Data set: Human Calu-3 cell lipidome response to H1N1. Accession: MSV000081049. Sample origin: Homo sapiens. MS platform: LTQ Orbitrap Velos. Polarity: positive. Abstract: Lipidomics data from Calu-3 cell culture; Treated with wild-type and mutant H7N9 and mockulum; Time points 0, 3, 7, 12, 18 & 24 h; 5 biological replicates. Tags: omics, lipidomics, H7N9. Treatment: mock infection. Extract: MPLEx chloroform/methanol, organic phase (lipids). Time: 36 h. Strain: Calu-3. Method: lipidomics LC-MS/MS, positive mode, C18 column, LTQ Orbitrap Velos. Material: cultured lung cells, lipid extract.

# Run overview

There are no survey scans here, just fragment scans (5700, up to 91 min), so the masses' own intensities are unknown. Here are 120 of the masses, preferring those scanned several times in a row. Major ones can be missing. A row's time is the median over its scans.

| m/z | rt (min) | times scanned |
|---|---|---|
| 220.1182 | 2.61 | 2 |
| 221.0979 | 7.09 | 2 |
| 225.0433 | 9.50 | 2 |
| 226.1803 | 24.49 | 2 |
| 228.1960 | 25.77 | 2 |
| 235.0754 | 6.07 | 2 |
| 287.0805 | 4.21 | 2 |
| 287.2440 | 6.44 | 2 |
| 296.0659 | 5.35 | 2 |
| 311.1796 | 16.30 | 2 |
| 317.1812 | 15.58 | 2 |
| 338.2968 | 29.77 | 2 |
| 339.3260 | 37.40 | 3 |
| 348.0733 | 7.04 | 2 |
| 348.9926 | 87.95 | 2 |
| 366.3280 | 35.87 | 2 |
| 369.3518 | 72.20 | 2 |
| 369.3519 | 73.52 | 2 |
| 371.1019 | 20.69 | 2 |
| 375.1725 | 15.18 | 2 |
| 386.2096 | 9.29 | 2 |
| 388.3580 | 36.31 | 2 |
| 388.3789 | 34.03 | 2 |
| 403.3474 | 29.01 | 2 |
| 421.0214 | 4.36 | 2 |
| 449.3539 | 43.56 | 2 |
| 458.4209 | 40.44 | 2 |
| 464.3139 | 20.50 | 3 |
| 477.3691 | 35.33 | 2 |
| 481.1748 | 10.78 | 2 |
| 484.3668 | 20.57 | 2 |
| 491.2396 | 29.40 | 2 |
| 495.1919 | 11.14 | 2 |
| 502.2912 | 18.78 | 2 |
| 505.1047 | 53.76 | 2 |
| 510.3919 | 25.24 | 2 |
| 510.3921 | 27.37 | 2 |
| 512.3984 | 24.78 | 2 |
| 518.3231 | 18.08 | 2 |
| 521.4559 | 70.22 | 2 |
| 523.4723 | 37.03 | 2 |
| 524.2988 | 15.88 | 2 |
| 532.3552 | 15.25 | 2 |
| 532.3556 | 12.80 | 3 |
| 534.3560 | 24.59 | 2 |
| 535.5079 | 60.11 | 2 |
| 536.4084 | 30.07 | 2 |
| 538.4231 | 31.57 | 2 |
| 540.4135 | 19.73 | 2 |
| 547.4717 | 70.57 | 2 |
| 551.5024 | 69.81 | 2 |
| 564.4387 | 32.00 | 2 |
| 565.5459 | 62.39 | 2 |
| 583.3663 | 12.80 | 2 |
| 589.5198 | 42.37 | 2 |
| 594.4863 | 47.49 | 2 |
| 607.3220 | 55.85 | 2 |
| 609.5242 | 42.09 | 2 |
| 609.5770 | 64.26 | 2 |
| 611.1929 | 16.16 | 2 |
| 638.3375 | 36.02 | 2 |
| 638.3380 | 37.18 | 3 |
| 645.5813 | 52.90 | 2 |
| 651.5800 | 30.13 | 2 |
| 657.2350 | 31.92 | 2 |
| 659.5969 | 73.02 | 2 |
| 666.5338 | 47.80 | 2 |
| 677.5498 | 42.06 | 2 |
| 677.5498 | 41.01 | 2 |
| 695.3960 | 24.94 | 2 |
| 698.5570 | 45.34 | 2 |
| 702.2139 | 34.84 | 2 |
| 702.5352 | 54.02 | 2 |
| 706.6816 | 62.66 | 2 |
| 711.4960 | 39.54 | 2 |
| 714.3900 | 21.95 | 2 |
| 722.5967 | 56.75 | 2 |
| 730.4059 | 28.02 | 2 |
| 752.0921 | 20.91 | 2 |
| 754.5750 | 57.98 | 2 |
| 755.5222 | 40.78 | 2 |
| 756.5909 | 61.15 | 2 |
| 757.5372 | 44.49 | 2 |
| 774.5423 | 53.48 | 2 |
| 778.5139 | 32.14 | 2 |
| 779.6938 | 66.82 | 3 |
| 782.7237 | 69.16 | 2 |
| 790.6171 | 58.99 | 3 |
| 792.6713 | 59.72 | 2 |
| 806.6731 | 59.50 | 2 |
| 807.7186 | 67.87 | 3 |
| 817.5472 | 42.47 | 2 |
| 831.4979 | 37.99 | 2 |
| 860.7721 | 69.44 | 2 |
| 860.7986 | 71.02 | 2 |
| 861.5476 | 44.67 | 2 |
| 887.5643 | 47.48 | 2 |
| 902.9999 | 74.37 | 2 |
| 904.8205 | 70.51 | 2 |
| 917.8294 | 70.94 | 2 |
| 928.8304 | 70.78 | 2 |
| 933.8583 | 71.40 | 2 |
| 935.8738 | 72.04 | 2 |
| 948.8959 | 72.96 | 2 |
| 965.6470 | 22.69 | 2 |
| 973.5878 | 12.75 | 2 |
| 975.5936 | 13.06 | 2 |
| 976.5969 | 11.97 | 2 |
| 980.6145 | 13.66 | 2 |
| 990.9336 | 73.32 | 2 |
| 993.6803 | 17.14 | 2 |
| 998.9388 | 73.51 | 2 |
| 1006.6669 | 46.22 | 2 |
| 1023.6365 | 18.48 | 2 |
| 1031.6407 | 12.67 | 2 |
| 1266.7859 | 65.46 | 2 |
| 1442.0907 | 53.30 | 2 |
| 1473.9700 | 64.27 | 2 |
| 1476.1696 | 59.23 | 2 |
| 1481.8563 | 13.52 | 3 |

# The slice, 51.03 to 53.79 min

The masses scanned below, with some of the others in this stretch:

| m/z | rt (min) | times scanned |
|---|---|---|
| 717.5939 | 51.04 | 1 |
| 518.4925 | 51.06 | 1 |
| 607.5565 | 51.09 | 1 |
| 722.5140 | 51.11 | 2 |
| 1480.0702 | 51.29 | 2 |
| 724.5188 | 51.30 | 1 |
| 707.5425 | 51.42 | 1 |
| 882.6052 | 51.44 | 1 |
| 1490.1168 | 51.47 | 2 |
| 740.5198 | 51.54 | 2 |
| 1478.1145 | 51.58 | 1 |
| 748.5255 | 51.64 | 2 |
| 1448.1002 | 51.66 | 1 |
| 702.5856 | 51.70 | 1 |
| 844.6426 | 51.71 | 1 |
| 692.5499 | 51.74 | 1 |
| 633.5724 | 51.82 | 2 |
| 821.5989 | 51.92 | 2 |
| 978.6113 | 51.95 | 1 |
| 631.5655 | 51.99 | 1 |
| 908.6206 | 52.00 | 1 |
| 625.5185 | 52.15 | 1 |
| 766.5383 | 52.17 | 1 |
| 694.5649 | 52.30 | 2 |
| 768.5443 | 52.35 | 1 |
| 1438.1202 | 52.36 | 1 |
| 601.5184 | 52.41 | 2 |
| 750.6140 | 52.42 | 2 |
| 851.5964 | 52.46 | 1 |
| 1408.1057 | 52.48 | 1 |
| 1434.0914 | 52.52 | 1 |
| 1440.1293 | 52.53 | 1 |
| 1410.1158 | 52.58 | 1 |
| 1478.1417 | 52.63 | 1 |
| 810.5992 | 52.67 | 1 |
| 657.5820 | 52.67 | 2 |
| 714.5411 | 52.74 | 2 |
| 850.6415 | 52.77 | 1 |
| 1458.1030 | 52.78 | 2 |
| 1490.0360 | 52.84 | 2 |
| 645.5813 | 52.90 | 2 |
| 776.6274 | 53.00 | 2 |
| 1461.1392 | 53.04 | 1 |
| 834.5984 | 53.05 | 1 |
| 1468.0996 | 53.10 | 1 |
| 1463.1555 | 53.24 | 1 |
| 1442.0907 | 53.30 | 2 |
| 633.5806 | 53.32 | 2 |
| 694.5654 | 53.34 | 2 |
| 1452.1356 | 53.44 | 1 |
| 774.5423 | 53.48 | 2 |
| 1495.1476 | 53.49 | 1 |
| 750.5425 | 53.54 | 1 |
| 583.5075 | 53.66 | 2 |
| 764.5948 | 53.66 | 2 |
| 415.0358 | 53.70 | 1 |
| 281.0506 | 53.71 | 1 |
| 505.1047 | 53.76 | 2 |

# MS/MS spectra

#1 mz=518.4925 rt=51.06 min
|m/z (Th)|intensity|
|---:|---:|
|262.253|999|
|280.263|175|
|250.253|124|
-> Assigned product ions: 280.263 C18H34NO+, 262.253 C18H32N+. Ion formula C34H64NO2+; adduct and structure open. Confidence 1.00.

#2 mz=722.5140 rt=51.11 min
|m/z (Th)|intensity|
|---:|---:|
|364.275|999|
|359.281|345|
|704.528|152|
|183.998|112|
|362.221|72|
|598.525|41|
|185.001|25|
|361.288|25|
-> Tentative composition C41H73NO7P+. A better scan would help confirm this. Confidence 0.79.

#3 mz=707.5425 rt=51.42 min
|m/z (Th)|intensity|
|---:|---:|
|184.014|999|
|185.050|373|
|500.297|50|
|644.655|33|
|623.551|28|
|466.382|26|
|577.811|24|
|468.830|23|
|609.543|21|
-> Tentative composition C38H77NO8P+. What was isolated is the M+1 isotope of that ion.

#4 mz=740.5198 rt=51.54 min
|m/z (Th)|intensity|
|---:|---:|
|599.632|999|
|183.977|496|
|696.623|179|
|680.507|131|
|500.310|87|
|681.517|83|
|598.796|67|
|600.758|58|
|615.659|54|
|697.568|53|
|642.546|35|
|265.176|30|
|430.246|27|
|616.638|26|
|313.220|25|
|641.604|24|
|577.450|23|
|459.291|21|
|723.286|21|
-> Ion formula C41H75NO8P+; adduct and structure open. A better scan would help confirm this. Some main peaks are unassigned, so the spectrum may be mixed.

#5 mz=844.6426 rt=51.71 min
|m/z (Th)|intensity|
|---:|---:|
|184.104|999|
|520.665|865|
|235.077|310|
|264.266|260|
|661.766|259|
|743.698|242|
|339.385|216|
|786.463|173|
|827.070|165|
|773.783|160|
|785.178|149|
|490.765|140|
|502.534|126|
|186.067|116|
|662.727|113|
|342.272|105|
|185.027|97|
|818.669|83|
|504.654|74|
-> Tentative composition C47H91NO9P+. A better scan would help confirm this. Some main peaks are unassigned, so the spectrum may be mixed.

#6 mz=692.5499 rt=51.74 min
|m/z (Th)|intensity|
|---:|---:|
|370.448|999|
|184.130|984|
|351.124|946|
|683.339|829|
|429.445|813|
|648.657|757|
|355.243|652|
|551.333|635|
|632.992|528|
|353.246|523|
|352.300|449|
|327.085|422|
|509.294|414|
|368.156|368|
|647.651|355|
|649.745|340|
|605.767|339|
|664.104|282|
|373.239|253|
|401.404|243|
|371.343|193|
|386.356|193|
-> Tentative composition C38H77NO7P+. What was isolated is the M+2 isotope of that ion.

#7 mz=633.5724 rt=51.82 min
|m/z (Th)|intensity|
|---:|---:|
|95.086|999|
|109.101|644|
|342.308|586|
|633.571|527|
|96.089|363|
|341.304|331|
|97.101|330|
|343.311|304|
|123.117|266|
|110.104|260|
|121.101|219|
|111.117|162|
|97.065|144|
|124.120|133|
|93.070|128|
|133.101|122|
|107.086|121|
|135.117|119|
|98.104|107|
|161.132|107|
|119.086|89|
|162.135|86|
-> Tentative composition C41H75O4+.

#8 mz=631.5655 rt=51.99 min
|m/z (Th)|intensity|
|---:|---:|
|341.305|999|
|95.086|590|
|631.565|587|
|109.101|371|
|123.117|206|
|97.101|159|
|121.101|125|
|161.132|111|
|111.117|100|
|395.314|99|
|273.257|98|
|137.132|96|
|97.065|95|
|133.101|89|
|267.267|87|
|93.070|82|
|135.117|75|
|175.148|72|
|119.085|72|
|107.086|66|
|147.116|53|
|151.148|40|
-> C41H75O4+; most likely C41H76O5 as [M+H-H2O]+. No structure assigned. Confidence 0.91. Class: Glycerolipids.

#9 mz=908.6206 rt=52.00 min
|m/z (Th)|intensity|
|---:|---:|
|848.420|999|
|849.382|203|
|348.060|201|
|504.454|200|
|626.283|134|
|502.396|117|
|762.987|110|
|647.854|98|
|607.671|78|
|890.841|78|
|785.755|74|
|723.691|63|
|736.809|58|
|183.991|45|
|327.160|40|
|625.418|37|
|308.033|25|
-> Tentative composition C47H91NO13P+. This ion alone may not settle the call. Some main peaks are unassigned, so the spectrum may be mixed.

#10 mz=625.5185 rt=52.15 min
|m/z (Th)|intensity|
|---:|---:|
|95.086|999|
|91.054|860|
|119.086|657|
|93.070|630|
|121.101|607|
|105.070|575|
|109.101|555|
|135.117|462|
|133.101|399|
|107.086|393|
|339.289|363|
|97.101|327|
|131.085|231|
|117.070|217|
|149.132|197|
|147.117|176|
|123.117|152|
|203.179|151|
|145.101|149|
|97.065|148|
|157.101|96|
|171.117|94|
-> Peaks explained: 95.086 C7H11+, 91.054 C7H7+. Ion formula C41H69O4+; adduct and structure open. Confidence 0.98. Class: Glycerolipids.

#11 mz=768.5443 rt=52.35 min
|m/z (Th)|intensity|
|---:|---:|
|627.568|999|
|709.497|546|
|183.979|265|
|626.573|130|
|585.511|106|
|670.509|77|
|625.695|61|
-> Likely the lipid PE 38:5 (C43H76NO8P, [M+H]+). What was isolated is the M+2 isotope of that ion. Confidence 0.83.

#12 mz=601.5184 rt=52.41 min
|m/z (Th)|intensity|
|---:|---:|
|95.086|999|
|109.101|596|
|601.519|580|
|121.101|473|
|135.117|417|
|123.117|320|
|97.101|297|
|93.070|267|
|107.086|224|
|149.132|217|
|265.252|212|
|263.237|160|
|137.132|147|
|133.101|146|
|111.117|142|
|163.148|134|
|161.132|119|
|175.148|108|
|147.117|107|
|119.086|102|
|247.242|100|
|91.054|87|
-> Assigned ions: 135.117 C10H15+, 123.117 C9H15+, 121.101 C9H13+, 109.101 C8H13+, 97.101 C7H13+, 95.086 C7H11+. C39H69O4+; most likely C39H70O5 as [M+H-H2O]+. No structure assigned. Confidence 0.84.

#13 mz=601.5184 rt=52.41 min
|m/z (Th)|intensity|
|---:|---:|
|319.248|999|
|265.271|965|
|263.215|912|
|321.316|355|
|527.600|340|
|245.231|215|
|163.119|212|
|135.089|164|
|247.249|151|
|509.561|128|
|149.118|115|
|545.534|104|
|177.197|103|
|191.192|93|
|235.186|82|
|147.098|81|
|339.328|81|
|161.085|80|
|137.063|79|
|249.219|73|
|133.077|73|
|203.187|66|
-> Tentative composition C39H69O4+. A better scan would help confirm this.

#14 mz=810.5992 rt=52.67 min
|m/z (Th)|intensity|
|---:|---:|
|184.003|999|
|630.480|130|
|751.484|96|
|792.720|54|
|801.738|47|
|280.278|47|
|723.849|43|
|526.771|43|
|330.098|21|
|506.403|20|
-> Likely the lipid PC 38:4 (C46H84NO8P, [M+H]+). Confidence 0.72.

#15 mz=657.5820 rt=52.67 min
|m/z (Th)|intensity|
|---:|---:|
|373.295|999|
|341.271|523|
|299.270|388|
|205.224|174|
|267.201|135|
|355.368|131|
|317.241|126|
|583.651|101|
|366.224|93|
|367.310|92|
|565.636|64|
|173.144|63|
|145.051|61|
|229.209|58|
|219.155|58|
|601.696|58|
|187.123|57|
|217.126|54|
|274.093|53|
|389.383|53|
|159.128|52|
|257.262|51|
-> Ion formula C43H77O4+; adduct and structure open. A better scan would help confirm this.

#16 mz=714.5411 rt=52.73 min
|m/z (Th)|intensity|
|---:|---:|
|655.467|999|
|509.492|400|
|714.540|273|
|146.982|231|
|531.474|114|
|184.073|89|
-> Precursor loses C3H9N to 655.467. Fragments: 655.467 C35H69NaO7P+, 509.492 C33H65O3+, 146.982 C2H5NaO4P+. Likely the lipid PC O-30:0 (C38H78NO7P, [M+Na]+). Confidence 0.89.

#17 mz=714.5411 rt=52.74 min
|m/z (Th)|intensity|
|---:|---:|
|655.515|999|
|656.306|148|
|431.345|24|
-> Ion formula C38H78NNaO7P+; adduct and structure open. A better scan would help confirm this. Some main peaks are unassigned, so the spectrum may be mixed.

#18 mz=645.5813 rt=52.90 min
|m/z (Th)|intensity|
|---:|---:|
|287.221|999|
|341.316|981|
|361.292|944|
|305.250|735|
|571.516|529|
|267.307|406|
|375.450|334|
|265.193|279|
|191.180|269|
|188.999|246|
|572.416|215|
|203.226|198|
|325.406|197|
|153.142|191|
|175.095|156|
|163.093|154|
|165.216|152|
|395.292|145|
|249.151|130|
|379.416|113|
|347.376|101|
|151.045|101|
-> Fragments: 287.221 C16H31O4+, 191.180 C14H23+. Tentative composition C42H77O4+.

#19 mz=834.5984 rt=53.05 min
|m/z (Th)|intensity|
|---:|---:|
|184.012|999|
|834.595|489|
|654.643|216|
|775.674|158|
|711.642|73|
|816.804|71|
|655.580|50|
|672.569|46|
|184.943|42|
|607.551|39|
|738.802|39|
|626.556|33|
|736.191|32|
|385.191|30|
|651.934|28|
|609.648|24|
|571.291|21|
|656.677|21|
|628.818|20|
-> Tentative composition C48H85NO8P+. A better scan would help confirm this.

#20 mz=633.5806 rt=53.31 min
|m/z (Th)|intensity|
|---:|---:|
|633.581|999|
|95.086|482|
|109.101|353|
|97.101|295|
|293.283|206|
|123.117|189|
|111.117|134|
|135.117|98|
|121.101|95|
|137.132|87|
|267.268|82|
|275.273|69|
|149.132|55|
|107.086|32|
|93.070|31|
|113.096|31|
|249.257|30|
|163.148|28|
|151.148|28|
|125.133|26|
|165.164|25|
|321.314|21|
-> Assigned product ions: 293.283 C20H37O+, 109.101 C8H13+, 97.101 C7H13+, 95.086 C7H11+. Tentative composition C41H77O4+. Confidence 0.81.

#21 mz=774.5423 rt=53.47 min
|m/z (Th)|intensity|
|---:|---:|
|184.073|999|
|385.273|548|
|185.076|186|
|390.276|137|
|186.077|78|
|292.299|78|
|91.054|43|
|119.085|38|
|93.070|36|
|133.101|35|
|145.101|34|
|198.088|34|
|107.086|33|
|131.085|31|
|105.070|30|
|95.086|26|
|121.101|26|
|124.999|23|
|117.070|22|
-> Assigned product ions: 390.276 C20H41NO4P+, 292.299 C20H38N+, 184.073 C5H15NO4P+, 91.054 C7H7+. Ion formula C45H77NO7P+; adduct and structure open. Confidence 0.99. Class: Glycerophospholipids.

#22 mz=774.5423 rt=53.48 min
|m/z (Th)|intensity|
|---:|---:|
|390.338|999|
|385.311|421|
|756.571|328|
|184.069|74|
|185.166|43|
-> Ion formula C45H77NO7P+; adduct and structure open. Confidence 0.97. Class: Glycerophospholipids. A better scan would help confirm this.

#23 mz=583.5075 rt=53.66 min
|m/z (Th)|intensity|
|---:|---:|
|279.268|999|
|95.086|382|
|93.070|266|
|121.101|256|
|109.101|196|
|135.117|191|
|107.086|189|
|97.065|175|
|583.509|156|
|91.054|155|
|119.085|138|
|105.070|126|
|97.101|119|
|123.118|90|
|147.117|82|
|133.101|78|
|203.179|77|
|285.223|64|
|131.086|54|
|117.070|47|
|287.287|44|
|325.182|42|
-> Fragments: 279.268 C19H35O+, 135.117 C10H15+, 121.101 C9H13+, 109.101 C8H13+, 95.086 C7H11+, 93.070 C7H9+. Tentative composition C39H67O3+. Confidence 0.51.

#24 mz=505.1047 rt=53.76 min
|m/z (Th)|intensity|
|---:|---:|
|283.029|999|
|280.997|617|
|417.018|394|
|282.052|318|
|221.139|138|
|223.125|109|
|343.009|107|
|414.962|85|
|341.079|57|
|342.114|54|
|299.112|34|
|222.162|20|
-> Reads as siloxane background ion. A better scan would help confirm this. Confidence 0.93.

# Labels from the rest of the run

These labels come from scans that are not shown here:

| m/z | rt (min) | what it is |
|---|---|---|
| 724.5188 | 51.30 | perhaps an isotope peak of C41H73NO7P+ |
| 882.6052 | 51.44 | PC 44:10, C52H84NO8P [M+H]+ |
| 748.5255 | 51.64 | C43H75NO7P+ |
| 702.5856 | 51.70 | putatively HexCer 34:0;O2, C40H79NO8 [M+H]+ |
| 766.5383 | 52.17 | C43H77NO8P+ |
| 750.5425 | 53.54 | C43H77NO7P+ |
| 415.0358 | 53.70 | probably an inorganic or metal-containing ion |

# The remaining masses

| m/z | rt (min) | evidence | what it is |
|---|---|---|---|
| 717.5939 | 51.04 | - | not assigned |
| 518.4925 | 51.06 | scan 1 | C34H64NO2+ |
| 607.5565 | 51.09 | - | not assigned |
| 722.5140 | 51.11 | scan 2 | tentatively C41H73NO7P+ |
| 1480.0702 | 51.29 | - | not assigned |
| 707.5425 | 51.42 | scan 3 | perhaps an isotope peak of C38H77NO8P+ |
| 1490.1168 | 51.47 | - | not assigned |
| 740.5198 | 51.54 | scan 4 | probably C41H75NO8P+ (the spectrum may be mixed) |
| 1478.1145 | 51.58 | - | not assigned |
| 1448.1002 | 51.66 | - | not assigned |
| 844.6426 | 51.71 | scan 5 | tentatively C47H91NO9P+ (the spectrum may be mixed) |
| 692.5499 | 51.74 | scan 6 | perhaps an isotope peak of C38H77NO7P+ |
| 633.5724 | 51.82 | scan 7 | perhaps an isotope peak of C41H75O4+ |
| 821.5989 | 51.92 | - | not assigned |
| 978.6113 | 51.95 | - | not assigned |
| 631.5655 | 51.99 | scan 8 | probably C41H76O5 [M+H-H2O]+ |
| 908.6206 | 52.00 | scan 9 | tentatively C47H91NO13P+ (the spectrum may be mixed) |
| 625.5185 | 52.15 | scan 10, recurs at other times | C41H69O4+ (perhaps background, or a peak's tail) |
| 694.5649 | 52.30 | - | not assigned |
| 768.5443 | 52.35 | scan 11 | perhaps an isotope peak of C43H77NO8P+ |
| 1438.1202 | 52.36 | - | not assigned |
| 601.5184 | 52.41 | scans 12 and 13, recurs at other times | probably C39H70O5 [M+H-H2O]+ (perhaps background, or a peak's tail) |
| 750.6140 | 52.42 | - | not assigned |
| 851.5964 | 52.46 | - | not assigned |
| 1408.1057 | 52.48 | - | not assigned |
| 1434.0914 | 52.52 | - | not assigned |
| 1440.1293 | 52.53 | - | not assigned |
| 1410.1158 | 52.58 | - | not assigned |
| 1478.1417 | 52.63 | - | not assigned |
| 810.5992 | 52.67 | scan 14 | likely PC 38:4, C46H84NO8P [M+H]+ |
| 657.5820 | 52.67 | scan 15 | probably C43H77O4+ |
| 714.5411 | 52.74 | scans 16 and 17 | likely PC O-30:0, C38H78NO7P [M+Na]+ |
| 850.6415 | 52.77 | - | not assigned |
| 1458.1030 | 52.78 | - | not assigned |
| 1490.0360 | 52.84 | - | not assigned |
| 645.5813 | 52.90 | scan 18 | tentatively C42H77O4+ |
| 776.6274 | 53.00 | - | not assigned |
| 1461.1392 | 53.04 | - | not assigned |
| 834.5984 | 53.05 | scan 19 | tentatively C48H85NO8P+ |
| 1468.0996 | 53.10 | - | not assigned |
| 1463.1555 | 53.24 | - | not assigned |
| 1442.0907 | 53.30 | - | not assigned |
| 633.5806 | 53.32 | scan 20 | tentatively C41H77O4+ |
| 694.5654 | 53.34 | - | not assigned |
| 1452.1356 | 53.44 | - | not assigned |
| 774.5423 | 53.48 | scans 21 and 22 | C45H77NO7P+ |
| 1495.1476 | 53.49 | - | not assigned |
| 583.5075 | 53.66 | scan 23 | tentatively C39H67O3+ |
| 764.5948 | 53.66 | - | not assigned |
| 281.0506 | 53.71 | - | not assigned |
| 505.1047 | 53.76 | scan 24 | probably a siloxane background ion |